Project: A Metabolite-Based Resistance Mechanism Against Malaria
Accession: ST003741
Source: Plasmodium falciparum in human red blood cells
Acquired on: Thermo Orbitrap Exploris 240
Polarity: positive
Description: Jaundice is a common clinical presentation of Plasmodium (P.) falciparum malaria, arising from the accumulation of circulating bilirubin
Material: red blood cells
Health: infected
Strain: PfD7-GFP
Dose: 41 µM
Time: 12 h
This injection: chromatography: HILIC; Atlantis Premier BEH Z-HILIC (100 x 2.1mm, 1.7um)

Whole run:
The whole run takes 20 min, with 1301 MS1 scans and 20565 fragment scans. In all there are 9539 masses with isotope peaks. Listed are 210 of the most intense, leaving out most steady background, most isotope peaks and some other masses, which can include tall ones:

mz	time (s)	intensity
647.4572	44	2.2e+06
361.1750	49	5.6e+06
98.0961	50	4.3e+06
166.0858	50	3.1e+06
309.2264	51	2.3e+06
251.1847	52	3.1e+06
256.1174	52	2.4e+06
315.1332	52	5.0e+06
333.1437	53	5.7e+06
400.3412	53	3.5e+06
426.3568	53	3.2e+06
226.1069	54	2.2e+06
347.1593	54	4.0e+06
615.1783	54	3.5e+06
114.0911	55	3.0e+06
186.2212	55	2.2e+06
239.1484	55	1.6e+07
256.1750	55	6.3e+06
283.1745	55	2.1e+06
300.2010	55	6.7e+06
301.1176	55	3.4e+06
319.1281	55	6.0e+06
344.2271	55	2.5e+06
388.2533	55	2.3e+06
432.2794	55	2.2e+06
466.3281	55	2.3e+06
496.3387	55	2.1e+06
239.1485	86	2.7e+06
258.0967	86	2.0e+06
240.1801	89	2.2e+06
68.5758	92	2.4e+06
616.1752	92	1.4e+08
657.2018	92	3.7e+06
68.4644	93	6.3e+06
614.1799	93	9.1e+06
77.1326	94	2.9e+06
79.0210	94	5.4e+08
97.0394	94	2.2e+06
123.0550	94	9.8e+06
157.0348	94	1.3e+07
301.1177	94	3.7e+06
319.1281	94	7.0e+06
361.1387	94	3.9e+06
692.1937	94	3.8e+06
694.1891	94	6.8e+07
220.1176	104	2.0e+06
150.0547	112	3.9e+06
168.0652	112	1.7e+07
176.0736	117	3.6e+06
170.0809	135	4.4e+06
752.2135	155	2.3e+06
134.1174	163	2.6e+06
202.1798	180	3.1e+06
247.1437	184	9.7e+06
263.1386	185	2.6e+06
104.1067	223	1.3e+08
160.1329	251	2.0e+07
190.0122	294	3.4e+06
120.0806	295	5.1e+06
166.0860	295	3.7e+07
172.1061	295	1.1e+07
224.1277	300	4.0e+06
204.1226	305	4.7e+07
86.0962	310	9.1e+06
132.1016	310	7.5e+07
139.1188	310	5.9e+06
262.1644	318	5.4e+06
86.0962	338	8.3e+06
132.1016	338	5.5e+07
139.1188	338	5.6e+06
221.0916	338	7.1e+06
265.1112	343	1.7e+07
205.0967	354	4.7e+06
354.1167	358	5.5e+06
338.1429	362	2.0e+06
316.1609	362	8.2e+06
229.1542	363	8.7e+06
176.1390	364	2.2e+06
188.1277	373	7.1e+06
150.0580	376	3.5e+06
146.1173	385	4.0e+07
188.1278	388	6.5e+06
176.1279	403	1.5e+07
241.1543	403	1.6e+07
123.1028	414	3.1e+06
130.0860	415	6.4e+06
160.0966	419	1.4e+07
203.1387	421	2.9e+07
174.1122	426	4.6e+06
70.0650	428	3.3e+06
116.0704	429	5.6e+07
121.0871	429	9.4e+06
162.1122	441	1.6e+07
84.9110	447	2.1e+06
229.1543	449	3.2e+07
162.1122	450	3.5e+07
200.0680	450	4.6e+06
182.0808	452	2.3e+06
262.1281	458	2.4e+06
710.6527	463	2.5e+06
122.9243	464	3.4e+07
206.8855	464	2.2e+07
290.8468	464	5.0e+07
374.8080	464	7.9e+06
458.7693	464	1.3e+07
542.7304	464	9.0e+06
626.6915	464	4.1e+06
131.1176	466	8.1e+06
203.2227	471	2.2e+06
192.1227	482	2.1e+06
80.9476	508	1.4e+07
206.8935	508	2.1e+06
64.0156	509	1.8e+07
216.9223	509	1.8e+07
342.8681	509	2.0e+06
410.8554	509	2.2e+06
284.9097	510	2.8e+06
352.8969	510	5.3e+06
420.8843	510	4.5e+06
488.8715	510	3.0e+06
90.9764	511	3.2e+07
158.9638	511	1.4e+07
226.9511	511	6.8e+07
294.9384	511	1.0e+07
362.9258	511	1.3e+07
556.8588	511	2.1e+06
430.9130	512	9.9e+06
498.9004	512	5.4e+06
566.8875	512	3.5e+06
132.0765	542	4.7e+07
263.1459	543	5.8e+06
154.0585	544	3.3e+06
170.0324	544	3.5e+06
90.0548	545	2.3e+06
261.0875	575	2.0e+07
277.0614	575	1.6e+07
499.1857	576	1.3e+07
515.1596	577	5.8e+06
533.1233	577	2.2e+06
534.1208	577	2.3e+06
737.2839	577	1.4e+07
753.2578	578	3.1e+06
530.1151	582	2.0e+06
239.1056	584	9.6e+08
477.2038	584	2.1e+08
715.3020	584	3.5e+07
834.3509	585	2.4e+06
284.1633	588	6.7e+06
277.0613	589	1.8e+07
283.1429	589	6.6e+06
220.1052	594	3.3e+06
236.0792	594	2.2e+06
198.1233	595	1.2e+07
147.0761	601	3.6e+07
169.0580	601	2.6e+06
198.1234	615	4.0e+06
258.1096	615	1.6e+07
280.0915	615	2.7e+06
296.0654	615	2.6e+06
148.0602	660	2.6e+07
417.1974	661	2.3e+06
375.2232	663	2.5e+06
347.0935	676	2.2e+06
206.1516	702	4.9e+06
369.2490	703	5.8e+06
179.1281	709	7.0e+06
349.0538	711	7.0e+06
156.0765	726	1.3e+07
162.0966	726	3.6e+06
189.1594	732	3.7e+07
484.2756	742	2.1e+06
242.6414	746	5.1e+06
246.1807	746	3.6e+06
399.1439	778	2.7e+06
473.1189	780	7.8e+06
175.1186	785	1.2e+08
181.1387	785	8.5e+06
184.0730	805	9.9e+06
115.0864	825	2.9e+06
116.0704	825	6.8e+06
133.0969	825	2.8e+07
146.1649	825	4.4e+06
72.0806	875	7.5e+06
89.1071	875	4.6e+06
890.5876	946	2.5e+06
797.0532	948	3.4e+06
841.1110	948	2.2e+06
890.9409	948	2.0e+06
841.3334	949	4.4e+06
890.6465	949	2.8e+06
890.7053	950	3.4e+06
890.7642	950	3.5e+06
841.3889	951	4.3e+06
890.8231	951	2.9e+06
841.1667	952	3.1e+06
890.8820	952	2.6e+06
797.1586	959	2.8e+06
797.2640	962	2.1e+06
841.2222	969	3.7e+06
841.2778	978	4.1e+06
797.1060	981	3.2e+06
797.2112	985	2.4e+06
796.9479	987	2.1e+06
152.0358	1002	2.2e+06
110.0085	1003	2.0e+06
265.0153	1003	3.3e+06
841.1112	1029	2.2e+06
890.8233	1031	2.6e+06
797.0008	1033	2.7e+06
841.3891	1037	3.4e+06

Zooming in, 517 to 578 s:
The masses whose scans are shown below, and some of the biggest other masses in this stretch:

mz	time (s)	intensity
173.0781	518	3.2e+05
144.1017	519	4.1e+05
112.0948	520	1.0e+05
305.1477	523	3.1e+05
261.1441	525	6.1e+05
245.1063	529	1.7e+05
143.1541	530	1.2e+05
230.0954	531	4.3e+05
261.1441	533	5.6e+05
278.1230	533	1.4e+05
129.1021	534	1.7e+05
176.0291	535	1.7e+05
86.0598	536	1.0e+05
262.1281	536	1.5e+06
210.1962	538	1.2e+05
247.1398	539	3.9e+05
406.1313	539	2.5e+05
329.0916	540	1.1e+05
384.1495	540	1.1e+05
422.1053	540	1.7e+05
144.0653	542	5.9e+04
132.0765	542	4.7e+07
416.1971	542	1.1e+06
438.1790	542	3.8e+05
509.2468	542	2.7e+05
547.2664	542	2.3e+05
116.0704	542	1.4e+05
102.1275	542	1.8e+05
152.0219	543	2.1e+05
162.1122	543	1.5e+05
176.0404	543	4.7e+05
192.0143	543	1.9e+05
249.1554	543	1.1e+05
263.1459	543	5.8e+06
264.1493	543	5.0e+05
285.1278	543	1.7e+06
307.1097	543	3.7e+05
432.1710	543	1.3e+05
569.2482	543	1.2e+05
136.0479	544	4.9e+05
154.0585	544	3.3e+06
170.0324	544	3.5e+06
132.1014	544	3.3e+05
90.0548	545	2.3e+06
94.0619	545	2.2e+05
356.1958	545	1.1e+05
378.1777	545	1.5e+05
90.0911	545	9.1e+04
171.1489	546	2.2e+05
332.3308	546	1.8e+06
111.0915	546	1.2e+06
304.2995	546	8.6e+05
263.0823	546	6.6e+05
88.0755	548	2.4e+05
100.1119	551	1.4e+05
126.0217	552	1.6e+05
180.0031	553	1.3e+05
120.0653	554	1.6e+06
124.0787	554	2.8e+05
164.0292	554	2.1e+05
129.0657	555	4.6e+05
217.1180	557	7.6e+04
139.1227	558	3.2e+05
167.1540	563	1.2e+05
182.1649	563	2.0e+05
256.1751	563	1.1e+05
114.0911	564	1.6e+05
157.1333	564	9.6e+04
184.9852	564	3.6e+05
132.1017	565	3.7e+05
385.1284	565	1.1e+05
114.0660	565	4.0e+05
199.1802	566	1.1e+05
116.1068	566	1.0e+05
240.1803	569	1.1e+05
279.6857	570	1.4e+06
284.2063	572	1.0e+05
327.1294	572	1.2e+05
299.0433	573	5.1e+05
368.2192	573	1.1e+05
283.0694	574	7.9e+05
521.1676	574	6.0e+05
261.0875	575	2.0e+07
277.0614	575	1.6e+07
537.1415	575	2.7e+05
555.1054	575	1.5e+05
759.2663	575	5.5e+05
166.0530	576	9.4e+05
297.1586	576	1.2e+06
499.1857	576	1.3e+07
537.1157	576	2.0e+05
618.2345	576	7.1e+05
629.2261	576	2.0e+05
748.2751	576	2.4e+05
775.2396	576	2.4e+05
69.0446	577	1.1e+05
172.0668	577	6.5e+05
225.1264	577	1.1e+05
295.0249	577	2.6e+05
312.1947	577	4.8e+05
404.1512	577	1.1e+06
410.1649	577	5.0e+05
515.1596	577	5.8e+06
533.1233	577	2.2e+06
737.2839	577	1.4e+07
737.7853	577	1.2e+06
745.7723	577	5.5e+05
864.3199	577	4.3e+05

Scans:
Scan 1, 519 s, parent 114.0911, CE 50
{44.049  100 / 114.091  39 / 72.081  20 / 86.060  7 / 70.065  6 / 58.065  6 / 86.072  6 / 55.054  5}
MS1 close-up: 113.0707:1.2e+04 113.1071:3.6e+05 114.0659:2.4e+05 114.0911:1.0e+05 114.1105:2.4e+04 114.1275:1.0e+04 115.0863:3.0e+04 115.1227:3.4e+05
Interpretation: Ion formula C6H12NO+; adduct and structure open.
Peaks: 114.091 C6H12NO+ precursor; 86.060 C4H8NO+ loss of C2H4; 72.081 C4H10N+ loss of C2H2O; 70.065 C4H8N+ loss of C2H4O; 58.065 C3H8N+ loss of C3H4O; 55.054 C4H7+ loss of C2H5NO; 44.049 C2H6N+ loss of C4H6O

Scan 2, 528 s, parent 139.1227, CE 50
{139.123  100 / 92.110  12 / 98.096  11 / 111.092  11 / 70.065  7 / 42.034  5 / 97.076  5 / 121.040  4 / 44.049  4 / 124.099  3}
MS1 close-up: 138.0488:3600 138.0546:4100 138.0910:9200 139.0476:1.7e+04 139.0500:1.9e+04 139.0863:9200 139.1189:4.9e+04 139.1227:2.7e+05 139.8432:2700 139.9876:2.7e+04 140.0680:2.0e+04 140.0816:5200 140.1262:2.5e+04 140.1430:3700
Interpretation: Ion formula C8H15N2+; adduct and structure open.
Peaks: 139.123 C8H15N2+ precursor; 111.092 C6H11N2+ loss of C2H4; 98.096 C6H12N+ loss of C2H3N; 97.076 C5H9N2+ loss of C3H6; 70.065 C4H8N+ loss of C4H7N; 44.049 C2H6N+ loss of C6H9N; 42.034 C2H4N+ loss of C6H11N

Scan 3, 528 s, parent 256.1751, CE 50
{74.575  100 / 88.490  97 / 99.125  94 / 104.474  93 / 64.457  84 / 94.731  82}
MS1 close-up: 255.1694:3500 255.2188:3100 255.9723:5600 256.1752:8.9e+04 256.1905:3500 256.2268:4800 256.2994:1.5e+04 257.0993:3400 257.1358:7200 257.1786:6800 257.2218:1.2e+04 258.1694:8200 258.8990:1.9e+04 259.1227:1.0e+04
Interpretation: Ion formula probably C10H26NO6+. This ion alone may not settle the call. Some main peaks are unassigned, so the spectrum may be mixed.

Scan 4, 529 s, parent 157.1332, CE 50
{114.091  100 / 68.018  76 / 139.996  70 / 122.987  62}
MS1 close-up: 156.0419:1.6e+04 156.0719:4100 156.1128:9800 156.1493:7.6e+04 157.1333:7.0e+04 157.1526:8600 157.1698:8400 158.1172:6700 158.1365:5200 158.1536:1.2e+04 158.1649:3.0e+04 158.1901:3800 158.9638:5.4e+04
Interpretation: Likely formula C8H16N2O ([M+H]+, ion C8H17N2O+). Some main peaks are unassigned, so the spectrum may be mixed.

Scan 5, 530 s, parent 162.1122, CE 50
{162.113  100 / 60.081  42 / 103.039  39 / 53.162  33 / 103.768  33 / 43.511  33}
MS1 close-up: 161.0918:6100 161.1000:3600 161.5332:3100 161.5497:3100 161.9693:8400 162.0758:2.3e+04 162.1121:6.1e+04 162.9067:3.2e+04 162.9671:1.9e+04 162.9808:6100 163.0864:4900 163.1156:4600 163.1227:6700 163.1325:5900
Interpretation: Ion formula C7H16NO3+; adduct and structure open. A better scan would help confirm this.

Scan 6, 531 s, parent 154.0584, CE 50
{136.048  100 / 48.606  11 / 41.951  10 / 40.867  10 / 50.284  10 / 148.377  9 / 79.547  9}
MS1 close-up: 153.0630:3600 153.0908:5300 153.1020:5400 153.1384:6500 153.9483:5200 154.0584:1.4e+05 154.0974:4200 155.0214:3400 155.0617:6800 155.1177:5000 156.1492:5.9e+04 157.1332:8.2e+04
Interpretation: Ion formula C4H9N3NaO2+; adduct and structure open. A better scan would help confirm this.
Chance of each structure for C4H9N3O2 [M+Na]+: Creatine, CN(CC(=O)O)C(=N)N: 0.14; 3-Guanidinopropionic acid, NC(N)=NCCC(=O)O: 0.04; not listed: 0.82
Peaks: 136.048 C4H7N3NaO+ loss of H2O

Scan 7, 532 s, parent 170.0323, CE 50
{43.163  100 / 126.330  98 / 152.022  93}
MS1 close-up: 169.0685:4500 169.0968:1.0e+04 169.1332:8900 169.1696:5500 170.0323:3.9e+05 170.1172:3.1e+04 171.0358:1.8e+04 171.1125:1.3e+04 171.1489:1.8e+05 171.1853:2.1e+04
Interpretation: Comes out with scan 6, and together they fit one molecule, C4H9N3O2, as [M+Na]+ there and [M+K]+ here. So this ion is probably C4H9KN3O2+.

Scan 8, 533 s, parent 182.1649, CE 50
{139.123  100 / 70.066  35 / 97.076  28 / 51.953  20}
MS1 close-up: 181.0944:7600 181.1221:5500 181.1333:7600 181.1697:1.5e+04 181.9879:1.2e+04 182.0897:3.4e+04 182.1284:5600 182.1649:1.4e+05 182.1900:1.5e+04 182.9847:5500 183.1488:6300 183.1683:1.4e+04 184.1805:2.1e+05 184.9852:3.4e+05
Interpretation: Likely formula C10H19N3 ([M+H]+, ion C10H20N3+).
Peaks: 139.123 C8H15N2+ loss of C2H5N; 97.076 C5H9N2+ loss of C5H11N; 70.066 C4H8N+

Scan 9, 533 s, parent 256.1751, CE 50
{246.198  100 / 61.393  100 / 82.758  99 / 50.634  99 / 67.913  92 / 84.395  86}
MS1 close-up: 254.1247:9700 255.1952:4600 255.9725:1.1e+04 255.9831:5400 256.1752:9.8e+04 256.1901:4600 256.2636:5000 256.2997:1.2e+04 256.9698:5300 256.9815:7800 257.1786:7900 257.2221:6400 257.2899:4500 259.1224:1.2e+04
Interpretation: Ion formula C10H26NO6+; adduct and structure open. This ion alone may not settle the call. Some main peaks are unassigned, so the spectrum may be mixed.

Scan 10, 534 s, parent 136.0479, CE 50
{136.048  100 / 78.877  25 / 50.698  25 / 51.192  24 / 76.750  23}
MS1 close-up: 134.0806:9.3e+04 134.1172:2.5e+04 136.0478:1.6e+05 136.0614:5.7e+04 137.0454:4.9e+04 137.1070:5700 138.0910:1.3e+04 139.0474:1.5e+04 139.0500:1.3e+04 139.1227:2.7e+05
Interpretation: Appears at about the same time as scan 6, whose fragments include this mass, so it may be a piece formed before the scan. Going by this scan only: Ion formula probably C4H7N3NaO+. This ion alone may not settle the call.

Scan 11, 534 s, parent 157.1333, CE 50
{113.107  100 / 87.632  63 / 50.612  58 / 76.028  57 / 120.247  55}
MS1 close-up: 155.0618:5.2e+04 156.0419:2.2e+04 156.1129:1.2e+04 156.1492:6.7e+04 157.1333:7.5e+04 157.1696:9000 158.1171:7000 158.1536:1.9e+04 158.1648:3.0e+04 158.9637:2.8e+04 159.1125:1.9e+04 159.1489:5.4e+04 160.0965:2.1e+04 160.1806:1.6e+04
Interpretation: Ion formula C8H17N2O+; adduct and structure open. A better scan would help confirm this. Some main peaks are unassigned, so the spectrum may be mixed.

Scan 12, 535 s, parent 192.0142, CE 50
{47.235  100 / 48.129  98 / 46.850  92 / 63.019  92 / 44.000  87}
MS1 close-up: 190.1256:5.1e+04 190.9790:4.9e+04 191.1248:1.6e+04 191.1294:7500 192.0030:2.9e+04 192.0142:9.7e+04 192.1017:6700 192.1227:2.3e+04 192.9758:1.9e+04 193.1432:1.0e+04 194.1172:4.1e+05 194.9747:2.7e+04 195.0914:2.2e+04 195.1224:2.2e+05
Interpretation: Ion formula probably C4H8KN3NaO2+. This ion alone may not settle the call. Some main peaks are unassigned, so the spectrum may be mixed.

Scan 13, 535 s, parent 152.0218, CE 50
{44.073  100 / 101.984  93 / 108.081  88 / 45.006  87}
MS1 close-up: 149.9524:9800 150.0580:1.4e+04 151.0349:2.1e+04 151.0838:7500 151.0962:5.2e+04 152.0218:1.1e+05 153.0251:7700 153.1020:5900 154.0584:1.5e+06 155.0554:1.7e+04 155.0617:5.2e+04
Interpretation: Ion formula C4H7KN3O+; adduct and structure open. This ion alone may not settle the call. Some main peaks are unassigned, so the spectrum may be mixed.

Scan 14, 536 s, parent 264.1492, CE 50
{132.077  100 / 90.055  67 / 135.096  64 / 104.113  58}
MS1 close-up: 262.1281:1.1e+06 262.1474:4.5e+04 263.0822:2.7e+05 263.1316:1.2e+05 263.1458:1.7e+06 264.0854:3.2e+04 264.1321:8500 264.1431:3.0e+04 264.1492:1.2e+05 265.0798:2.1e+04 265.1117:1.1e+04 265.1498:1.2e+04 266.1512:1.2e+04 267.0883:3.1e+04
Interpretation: Ion formula C8H19N6O4+; adduct and structure open. The selected precursor is its M+1 isotope peak.

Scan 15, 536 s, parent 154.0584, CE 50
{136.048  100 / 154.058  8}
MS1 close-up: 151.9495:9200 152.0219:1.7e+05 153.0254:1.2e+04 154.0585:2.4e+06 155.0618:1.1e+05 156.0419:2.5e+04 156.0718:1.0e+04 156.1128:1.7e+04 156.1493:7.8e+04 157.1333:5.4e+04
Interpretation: Likely formula C4H9N3O2 ([M+Na]+, ion C4H9N3NaO2+). A better scan would help confirm this.
Chance of each structure for C4H9N3O2 [M+Na]+: Creatine, CN(CC(=O)O)C(=N)N: 0.39; not listed: 0.61
Peaks: 154.058 C4H9N3NaO2+ precursor; 136.048 C4H7N3NaO+ loss of H2O

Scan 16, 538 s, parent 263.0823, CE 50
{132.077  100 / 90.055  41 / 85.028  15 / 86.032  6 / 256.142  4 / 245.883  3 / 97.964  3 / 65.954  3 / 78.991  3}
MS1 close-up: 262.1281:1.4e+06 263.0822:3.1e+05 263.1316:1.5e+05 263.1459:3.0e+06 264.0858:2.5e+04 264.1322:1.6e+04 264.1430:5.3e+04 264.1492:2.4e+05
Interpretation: Ion formula probably C8H20KN2O3S+. This ion alone may not settle the call. The spectrum may be mixed.

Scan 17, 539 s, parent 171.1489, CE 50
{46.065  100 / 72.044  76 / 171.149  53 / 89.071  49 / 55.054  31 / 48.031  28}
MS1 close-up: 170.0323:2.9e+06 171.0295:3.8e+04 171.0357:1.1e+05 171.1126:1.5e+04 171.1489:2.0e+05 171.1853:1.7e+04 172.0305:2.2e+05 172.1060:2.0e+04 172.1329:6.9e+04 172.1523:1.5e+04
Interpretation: Likely formula C9H18N2O ([M+H]+, ion C9H19N2O+).
Chance of each structure for C9H18N2O [M+H]+: 3-Cyclohexyl-1,1-dimethylurea, CN(C)C(=O)NC1CCCCC1: 0.31; not listed: 0.69
Peaks: 171.149 C9H19N2O+ precursor; 89.071 C3H9N2O+ loss of C6H10; 72.044 C3H6NO+ loss of C6H13N; 55.054 C4H7+; 46.065 C2H8N+

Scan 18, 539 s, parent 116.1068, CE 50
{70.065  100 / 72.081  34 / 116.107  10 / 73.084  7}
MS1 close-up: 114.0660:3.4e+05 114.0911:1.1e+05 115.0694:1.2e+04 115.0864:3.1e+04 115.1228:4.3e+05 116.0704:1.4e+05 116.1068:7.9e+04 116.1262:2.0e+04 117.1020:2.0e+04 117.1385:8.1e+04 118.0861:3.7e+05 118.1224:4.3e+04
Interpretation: Ion formula C6H14NO+; adduct and structure open.
Peaks: 116.107 C6H14NO+ precursor; 72.081 C4H10N+ loss of C2H4O; 70.065 C4H8N+ loss of C2H6O

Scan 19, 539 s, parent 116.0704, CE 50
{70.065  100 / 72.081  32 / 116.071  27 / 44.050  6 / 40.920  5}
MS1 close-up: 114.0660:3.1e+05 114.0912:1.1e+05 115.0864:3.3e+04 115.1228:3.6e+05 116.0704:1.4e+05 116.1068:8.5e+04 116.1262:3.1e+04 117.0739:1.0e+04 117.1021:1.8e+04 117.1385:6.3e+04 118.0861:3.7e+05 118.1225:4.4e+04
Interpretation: Ion formula C5H10NO2+; adduct and structure open. Possibly formed in the source.
Peaks: 116.071 C5H10NO2+ precursor; 72.081 C4H10N+ loss of CO2; 70.065 C4H8N+ loss of CH2O2; 44.050 C2H6N+ loss of C3H4O2

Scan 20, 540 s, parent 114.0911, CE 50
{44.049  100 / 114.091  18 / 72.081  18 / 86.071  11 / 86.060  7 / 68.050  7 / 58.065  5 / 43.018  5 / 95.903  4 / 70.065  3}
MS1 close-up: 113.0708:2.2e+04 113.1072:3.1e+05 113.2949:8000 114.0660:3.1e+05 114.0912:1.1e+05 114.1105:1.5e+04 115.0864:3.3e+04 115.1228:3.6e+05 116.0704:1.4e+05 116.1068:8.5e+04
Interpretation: Ion formula C6H12NO+; adduct and structure open.
Peaks: 114.091 C6H12NO+ precursor; 86.060 C4H8NO+ loss of C2H4; 72.081 C4H10N+ loss of C2H2O; 68.050 C4H6N+ loss of C2H6O; 58.065 C3H8N+ loss of C3H4O; 44.049 C2H6N+ loss of C4H6O; 43.018 C2H3O+ loss of C4H9N

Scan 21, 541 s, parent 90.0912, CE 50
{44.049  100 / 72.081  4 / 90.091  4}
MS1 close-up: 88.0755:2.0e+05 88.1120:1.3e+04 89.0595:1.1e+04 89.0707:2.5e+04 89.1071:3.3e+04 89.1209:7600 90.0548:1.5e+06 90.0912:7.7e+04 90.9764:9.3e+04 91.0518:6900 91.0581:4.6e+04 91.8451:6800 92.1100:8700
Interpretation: Likely formula C4H11NO ([M+H]+, ion C4H12NO+).
Chance of each structure for C4H11NO [M+H]+: Dimethylethanolamine, CN(C)CCO: 0.40; 2-(ethylamino)ethanol, CCNCCO: 0.12; 3-(methylamino)propan-1-ol, CNCCCO: 0.04; not listed: 0.44
Peaks: 90.091 C4H12NO+ precursor; 44.049 C2H6N+ loss of C2H6O

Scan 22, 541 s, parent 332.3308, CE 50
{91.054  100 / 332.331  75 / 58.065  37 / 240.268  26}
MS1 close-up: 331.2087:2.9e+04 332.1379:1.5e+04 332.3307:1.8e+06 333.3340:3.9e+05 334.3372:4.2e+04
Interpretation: Ion formula C23H42N+; adduct and structure open. Likely class: Benzene and substituted derivatives.
Peaks: 332.331 C23H42N+ precursor; 240.268 C16H34N+ loss of C7H8; 91.054 C7H7+; 58.065 C3H8N+

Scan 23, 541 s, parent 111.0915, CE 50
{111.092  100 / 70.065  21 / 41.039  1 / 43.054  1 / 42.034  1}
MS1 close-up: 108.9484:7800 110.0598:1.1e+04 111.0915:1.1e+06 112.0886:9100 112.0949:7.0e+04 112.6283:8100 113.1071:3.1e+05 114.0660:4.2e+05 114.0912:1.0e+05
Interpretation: Ion formula C6H11N2+; adduct and structure open.
Peaks: 111.092 C6H11N2+ precursor; 70.065 C4H8N+ loss of C2H3N

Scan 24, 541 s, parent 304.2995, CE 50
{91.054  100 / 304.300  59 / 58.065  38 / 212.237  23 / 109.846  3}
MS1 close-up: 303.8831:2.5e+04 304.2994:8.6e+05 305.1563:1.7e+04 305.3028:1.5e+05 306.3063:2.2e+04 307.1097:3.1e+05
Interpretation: Benzododecinium, CCCCCCCCCCCC[N+](C)(C)Cc1ccccc1 or a close isomer (C21H38N, [M]+).
Peaks: 304.300 C21H38N+ precursor; 212.237 C14H30N+ loss of C7H8; 91.054 C7H7+; 58.065 C3H8N+

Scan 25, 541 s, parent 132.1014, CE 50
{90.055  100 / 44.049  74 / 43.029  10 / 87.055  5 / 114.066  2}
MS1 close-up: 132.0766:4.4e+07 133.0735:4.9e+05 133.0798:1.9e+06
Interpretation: Likely formula C6H13NO2 ([M+H]+, ion C6H14NO2+).
Chance of each structure for C6H13NO2 [M+H]+: 2-(propan-2-ylamino)propanoic acid, CC(C)NC(C)C(=O)O: 0.17; Leucine, CC(C)CC(N)C(=O)O: 0.04; not listed: 0.79
Peaks: 90.055 C3H8NO2+ loss of C3H6; 44.049 C2H6N+ loss of C4H8O2

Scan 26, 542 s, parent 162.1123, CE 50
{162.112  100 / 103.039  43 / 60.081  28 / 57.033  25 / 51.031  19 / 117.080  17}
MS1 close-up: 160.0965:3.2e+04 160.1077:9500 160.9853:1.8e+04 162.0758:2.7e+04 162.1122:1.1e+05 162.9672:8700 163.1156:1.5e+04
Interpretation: Ion formula C7H16NO3+; adduct and structure open.
Peaks: 162.112 C7H16NO3+ precursor; 103.039 C4H7O3+ loss of C3H9N; 60.081 C3H10N+; 57.033 C3H5O+

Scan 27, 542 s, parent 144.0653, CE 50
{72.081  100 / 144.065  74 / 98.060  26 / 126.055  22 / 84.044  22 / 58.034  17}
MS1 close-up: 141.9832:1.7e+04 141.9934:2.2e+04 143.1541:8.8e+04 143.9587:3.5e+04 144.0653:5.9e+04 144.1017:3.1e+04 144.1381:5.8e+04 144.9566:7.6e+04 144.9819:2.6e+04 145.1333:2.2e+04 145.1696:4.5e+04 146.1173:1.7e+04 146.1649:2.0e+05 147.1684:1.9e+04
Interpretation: Likely formula C6H9NO3 ([M+H]+, ion C6H10NO3+).
Chance of each structure for C6H9NO3 [M+H]+: 5,6-dimethylmorpholine-2,3-dione, CC1NC(=O)C(=O)OC1C: 0.16; 4-propan-2-yl-1,3-oxazolidine-2,5-dione, CC(C)C1NC(=O)OC1=O: 0.04; Trimethadione, CN1C(=O)OC(C)(C)C1=O: 0.04; not listed: 0.76
Peaks: 144.065 C6H10NO3+ precursor; 126.055 C6H8NO2+ loss of H2O; 98.060 C5H8NO+ loss of CH2O2; 84.044 C4H6NO+ loss of C2H4O2; 72.081 C4H10N+ loss of C2O3

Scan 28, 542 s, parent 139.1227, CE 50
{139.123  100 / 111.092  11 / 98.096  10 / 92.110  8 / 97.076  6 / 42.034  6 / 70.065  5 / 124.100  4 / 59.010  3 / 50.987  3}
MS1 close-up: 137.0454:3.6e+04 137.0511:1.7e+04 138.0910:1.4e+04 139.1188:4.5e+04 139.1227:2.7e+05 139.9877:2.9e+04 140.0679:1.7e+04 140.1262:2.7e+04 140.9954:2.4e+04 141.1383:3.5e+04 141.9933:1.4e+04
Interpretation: Ion formula C8H15N2+; adduct and structure open.
Peaks: 139.123 C8H15N2+ precursor; 111.092 C6H11N2+ loss of C2H4; 98.096 C6H12N+ loss of C2H3N; 97.076 C5H9N2+ loss of C3H6; 70.065 C4H8N+ loss of C4H7N; 42.034 C2H4N+ loss of C6H11N

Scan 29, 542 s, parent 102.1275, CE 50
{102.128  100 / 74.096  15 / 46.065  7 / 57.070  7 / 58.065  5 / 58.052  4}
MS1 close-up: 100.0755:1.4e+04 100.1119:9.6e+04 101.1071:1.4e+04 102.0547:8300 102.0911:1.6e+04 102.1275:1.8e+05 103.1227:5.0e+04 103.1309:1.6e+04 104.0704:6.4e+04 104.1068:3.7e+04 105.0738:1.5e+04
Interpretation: Ion formula C6H16N+; adduct and structure open.
Peaks: 102.128 C6H16N+ precursor; 74.096 C4H12N+ loss of C2H4; 58.065 C3H8N+ loss of C3H8; 57.070 C4H9+ loss of C2H7N; 46.065 C2H8N+ loss of C4H8

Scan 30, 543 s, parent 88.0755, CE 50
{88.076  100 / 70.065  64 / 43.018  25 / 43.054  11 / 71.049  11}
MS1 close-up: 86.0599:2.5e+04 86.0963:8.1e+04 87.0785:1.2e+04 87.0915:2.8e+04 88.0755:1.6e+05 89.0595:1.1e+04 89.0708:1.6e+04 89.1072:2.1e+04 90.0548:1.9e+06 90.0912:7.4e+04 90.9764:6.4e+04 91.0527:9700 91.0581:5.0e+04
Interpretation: Likely formula C4H9NO ([M+H]+, ion C4H10NO+).
Chance of each structure for C4H9NO [M+H]+: 3-aminobutan-2-one, CC(=O)C(C)N: 0.19; not listed: 0.81
Peaks: 88.076 C4H10NO+ precursor; 71.049 C4H7O+ loss of NH3; 70.065 C4H8N+ loss of H2O; 43.054 C3H7+ loss of CH3NO; 43.018 C2H3O+ loss of C2H7N

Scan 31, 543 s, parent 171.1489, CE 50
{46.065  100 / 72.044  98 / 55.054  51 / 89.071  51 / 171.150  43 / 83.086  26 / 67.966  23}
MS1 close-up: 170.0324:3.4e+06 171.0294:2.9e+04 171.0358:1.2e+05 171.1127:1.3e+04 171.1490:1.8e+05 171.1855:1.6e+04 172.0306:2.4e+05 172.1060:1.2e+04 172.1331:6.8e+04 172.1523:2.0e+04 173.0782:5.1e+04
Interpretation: C9H18N2O, seen as [M+H]+; assigned to 3-Cyclohexyl-1,1-dimethylurea, CN(C)C(=O)NC1CCCCC1. Likely class: Organic carbonic acids and derivatives.
Chance of each structure for C9H18N2O [M+H]+: 3-Cyclohexyl-1,1-dimethylurea, CN(C)C(=O)NC1CCCCC1: 0.92; not listed: 0.08
Peaks: 171.150 C9H19N2O+ precursor; 89.071 C3H9N2O+ loss of C6H10; 83.086 C6H11+ (piece *C1CCCCC1); 72.044 C3H6NO+ loss of C6H13N; 55.054 C4H7+; 46.065 C2H8N+

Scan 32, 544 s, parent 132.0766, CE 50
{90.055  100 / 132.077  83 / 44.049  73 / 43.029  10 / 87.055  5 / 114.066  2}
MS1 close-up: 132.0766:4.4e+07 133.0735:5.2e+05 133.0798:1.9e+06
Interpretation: Appears at about the same time as scan 15, and together they fit one molecule, C4H9N3O2, as [M+Na]+ there and [M+H]+ here. Creatine, C4H9N3O2, [M+H]+, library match (level 2). SMILES N=C(N)N(C)CC(=O)O.
Peaks: 132.077 C4H10N3O2+ precursor; 114.066 C4H8N3O+ loss of H2O; 90.055 C3H8NO2+ loss of CH2N2; 87.055 C3H7N2O+ loss of CH3NO; 44.049 C2H6N+ loss of C2H4N2O2

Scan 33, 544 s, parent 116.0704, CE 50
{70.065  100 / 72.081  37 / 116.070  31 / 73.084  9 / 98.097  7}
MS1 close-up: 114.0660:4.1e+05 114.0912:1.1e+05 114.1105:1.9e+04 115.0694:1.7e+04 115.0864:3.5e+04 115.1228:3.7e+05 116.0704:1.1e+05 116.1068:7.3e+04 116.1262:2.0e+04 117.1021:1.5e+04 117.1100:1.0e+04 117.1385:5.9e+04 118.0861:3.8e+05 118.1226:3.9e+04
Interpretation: Ion formula C5H10NO2+; adduct and structure open. Possibly formed in the source.
Peaks: 116.070 C5H10NO2+ precursor; 72.081 C4H10N+ loss of CO2; 70.065 C4H8N+ loss of CH2O2

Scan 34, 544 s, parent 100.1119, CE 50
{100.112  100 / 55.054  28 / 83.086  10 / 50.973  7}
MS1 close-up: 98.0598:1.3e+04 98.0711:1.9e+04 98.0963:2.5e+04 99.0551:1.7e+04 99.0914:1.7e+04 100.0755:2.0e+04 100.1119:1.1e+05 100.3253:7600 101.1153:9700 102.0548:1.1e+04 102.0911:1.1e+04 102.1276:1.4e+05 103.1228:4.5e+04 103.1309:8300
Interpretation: Ion formula C6H14N+; adduct and structure open.
Peaks: 100.112 C6H14N+ precursor; 83.086 C6H11+ loss of NH3; 55.054 C4H7+ loss of C2H7N

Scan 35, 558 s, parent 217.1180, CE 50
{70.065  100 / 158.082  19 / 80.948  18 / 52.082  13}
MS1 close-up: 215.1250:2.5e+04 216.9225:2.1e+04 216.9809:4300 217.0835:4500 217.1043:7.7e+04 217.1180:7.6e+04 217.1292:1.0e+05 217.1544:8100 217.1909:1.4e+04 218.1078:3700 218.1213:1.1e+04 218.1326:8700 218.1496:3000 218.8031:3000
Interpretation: Ion formula C9H17N2O4+; adduct and structure open.
Chance of each structure for C9H16N2O4 [M+H]+: 2,5-Bis(acetylamino)pentanoic acid, CC(=O)NCCCC(NC(C)=O)C(=O)O: 0.11; not listed: 0.89
Peaks: 158.082 C7H12NO3+ loss of C2H5NO; 70.065 C4H8N+

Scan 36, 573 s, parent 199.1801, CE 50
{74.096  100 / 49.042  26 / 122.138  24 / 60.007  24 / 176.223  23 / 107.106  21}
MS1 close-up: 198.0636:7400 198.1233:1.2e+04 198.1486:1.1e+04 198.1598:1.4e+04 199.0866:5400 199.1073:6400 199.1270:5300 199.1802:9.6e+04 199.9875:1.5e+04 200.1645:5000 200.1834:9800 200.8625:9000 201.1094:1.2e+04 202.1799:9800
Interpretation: Ion formula C11H23N2O+; adduct and structure open. A better scan would help confirm this. Some main peaks are unassigned, so the spectrum may be mixed.

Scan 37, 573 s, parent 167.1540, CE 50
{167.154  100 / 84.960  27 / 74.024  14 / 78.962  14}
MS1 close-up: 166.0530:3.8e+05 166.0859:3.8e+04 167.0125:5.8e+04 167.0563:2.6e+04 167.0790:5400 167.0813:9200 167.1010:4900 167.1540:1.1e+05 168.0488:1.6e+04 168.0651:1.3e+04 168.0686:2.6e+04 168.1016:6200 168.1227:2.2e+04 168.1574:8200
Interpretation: Ion formula probably C10H19N2+.

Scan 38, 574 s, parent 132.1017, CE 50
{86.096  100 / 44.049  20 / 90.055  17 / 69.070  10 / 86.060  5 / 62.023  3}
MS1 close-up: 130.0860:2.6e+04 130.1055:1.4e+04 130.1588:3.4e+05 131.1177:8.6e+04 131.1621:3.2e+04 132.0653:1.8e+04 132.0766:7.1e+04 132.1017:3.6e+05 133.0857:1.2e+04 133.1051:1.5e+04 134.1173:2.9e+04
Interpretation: [M+H]+ of C6H13NO2; probably Leucine, CC(C)CC(N)C(=O)O or a near isomer. Likely class: Carboxylic acids and derivatives.
Peaks: 90.055 C3H8NO2+ loss of C3H6; 86.096 C5H12N+ loss of CH2O2; 86.060 C4H8NO+ loss of C2H6O; 69.070 C5H9+ loss of CH5NO2; 44.049 C2H6N+ loss of C4H8O2

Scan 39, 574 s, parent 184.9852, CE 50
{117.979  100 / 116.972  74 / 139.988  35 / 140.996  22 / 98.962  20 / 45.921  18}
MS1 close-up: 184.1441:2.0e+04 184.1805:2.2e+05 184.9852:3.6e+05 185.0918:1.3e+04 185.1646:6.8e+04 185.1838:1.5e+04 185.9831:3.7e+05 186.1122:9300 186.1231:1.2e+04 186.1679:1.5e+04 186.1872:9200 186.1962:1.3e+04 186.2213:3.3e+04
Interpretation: Reads as inorganic or metal-containing ion.

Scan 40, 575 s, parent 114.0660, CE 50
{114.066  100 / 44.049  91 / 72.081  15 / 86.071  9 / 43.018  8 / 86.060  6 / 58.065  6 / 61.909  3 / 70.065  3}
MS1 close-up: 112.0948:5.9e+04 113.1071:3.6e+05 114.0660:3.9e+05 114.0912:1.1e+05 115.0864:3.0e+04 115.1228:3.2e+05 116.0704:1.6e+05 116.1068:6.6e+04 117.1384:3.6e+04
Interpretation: [M+H]+ of C4H7N3O, probably Creatinine, CN1CC(=O)NC1=N. Likely class: Carboxylic acids and derivatives.
Chance of each structure for C4H7N3O [M+H]+: Creatinine, CN1CC(=O)NC1=N: 0.87; not listed: 0.13
Peaks: 114.066 C4H8N3O+ precursor; 86.071 C3H8N3+ loss of CO; 58.065 C3H8N+ loss of CN2O; 44.049 C2H6N+ loss of C2H2N2O; 43.018 C2H3O+ loss of C2H5N3

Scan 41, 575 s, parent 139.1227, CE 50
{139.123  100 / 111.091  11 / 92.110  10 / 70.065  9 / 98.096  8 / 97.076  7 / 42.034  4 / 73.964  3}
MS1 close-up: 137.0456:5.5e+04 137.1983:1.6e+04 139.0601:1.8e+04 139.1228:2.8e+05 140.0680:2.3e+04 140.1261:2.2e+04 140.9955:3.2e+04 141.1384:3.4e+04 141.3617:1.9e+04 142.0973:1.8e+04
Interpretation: Ion formula C8H15N2+; adduct and structure open.
Peaks: 139.123 C8H15N2+ precursor; 111.091 C6H11N2+ loss of C2H4; 98.096 C6H12N+ loss of C2H3N; 97.076 C5H9N2+ loss of C3H6; 70.065 C4H8N+ loss of C4H7N; 42.034 C2H4N+ loss of C6H11N

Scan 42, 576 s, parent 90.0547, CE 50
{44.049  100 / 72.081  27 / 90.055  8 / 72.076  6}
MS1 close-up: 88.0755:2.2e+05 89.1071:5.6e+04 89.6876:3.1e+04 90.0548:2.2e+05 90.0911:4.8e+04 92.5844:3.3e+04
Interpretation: This mass peaks at the same time as that of scan 32, whose fragments include this mass, so it may be a piece formed before the scan. From this scan alone: Likely formula C3H7NO2 ([M+H]+, ion C3H8NO2+).
Peaks: 90.055 C3H8NO2+ precursor; 44.049 C2H6N+ loss of CH2O2

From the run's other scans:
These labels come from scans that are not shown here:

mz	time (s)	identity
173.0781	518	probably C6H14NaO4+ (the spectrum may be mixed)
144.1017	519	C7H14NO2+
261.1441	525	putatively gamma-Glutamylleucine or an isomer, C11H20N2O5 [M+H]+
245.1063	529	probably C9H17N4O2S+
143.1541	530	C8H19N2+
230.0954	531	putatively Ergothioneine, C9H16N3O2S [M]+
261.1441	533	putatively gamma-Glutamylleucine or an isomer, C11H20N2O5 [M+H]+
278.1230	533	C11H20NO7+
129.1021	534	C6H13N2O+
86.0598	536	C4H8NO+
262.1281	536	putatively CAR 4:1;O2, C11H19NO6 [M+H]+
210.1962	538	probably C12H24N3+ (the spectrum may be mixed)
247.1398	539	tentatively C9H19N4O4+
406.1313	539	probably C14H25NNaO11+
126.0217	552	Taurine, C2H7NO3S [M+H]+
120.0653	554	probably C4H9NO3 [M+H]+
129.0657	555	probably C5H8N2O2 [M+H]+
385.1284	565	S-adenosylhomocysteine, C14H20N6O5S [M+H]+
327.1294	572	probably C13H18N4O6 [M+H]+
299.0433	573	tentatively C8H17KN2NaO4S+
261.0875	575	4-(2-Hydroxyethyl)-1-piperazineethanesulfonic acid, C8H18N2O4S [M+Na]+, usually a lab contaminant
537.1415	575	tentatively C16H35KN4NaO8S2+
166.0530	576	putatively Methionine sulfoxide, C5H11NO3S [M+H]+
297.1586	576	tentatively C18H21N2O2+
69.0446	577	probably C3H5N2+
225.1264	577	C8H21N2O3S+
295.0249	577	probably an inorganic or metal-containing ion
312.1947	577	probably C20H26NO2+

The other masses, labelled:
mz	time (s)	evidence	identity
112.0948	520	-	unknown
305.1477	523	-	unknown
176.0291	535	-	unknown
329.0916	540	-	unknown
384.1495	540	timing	probably [M+H]+ of the molecule that gives 406.1313 (C14H25NO11)
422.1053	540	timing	probably [M+K]+ of the molecule that gives 406.1313 (C14H25NO11)
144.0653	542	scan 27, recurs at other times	probably C6H9NO3 [M+H]+ (perhaps background, or a peak's tail)
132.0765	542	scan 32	putatively Creatine, C4H9N3O2 [M+H]+
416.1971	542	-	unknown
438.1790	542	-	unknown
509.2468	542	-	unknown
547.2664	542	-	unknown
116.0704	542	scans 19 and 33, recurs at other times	C5H10NO2+ (perhaps background, or a peak's tail)
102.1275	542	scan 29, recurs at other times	C6H16N+ (perhaps background, or a peak's tail)
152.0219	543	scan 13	probably C4H7KN3O+ (the spectrum may be mixed)
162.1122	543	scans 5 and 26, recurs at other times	probably C7H16NO3+ (perhaps background, or a peak's tail)
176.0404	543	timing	probably [M+2Na-H]+ of the molecule that gives 132.0765 (putatively Creatine)
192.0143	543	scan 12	tentatively C4H8KN3NaO2+ (the spectrum may be mixed)
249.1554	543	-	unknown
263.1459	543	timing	probably [2M+H]+ of the molecule that gives 132.0765 (putatively Creatine)
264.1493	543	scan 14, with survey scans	probably an isotope peak of 263.1459
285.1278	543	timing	probably [2M+Na]+ of the molecule that gives 132.0765 (putatively Creatine)
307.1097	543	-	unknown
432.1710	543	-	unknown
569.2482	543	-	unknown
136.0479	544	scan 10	tentatively C4H7N3NaO+
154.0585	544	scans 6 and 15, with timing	probably [M+Na]+ of the molecule that gives 132.0765 (putatively Creatine)
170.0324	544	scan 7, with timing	probably [M+K]+ of the molecule that gives 132.0765 (putatively Creatine)
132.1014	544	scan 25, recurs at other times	probably C6H13NO2 [M+H]+ (perhaps background, or a peak's tail)
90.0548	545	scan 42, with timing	C3H8NO2+, probably an in-source fragment of the molecule that gives 132.0765 (putatively Creatine)
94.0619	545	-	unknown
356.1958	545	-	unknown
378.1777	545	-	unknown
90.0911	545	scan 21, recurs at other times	probably C4H11NO [M+H]+ (perhaps background, or a peak's tail)
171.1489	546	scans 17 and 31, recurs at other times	3-Cyclohexyl-1,1-dimethylurea, C9H18N2O [M+H]+ (perhaps background, or a peak's tail)
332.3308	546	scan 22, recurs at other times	C23H42N+ (perhaps background, or a peak's tail)
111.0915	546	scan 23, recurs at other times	C6H11N2+ (perhaps background, or a peak's tail)
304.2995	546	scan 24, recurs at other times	Benzododecinium or an isomer, C21H38N [M]+, usually a lab contaminant (perhaps background, or a peak's tail)
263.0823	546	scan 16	tentatively C8H20KN2O3S+ (the spectrum may be mixed)
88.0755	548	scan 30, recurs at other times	probably C4H9NO [M+H]+ (perhaps background, or a peak's tail)
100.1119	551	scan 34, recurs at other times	C6H14N+ (perhaps background, or a peak's tail)
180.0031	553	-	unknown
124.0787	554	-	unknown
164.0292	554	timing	probably [M+2Na-H]+ of the molecule that gives 120.0653 (C4H9NO3)
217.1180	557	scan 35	C9H17N2O4+
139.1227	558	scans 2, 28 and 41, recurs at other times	C8H15N2+ (perhaps background, or a peak's tail)
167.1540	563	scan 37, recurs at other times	tentatively C10H19N2+ (perhaps background, or a peak's tail)
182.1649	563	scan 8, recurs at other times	probably C10H19N3 [M+H]+ (perhaps background, or a peak's tail)
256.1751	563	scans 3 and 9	tentatively C10H26NO6+ (the spectrum may be mixed)
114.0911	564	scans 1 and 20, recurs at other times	C6H12NO+ (perhaps background, or a peak's tail)
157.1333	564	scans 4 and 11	probably C8H16N2O [M+H]+ (the spectrum may be mixed)
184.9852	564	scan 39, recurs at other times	probably an inorganic or metal-containing ion (perhaps background, or a peak's tail)
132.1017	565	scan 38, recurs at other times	likely Leucine or an isomer, C6H13NO2 [M+H]+ (perhaps background, or a peak's tail)
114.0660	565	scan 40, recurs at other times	likely Creatinine, C4H7N3O [M+H]+ (perhaps background, or a peak's tail)
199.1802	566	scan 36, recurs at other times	probably C11H23N2O+ (the spectrum may be mixed) (perhaps background, or a peak's tail)
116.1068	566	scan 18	C6H14NO+
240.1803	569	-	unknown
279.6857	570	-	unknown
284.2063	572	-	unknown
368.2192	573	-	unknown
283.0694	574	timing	probably [M+2Na-H]+ of the molecule that gives 261.0875 (C8H18N2O4S), usually a lab contaminant
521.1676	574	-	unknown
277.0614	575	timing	probably [M+K]+ of the molecule that gives 261.0875 (C8H18N2O4S), usually a lab contaminant
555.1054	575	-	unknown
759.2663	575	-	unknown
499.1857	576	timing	probably [2M+Na]+ of the molecule that gives 261.0875 (C8H18N2O4S), usually a lab contaminant
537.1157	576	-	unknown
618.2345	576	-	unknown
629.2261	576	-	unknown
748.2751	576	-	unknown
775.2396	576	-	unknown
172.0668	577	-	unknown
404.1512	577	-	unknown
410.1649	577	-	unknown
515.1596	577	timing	probably [2M+K]+ of the molecule that gives 261.0875 (C8H18N2O4S), usually a lab contaminant
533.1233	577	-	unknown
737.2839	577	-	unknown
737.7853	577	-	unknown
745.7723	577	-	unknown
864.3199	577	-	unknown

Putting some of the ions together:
- At 539 s, 3 masses probably come from one molecule, C14H25NO11: 406.1313 [M+Na]+, 384.1495 [M+H]+ and 422.1053 [M+K]+.
- At 542 s, 7 masses probably come from one molecule, putatively Creatine (C4H9N3O2): 132.0765 [M+H]+, 154.0585 [M+Na]+, 170.0324 [M+K]+, 176.0404 [M+2Na-H]+, 263.1459 [2M+H]+, 285.1278 [2M+Na]+ and 90.0548 fragment.
- At 554 s, 2 masses probably come from one molecule, C4H9NO3: 120.0653 [M+H]+ and 164.0292 [M+2Na-H]+.
- At 575 s, 5 masses probably come from one molecule, 4-(2-Hydroxyethyl)-1-piperazineethanesulfonic acid (C8H18N2O4S), usually a lab contaminant: 261.0875 [M+Na]+, 277.0614 [M+K]+, 283.0694 [M+2Na-H]+, 499.1857 [2M+Na]+ and 515.1596 [2M+K]+.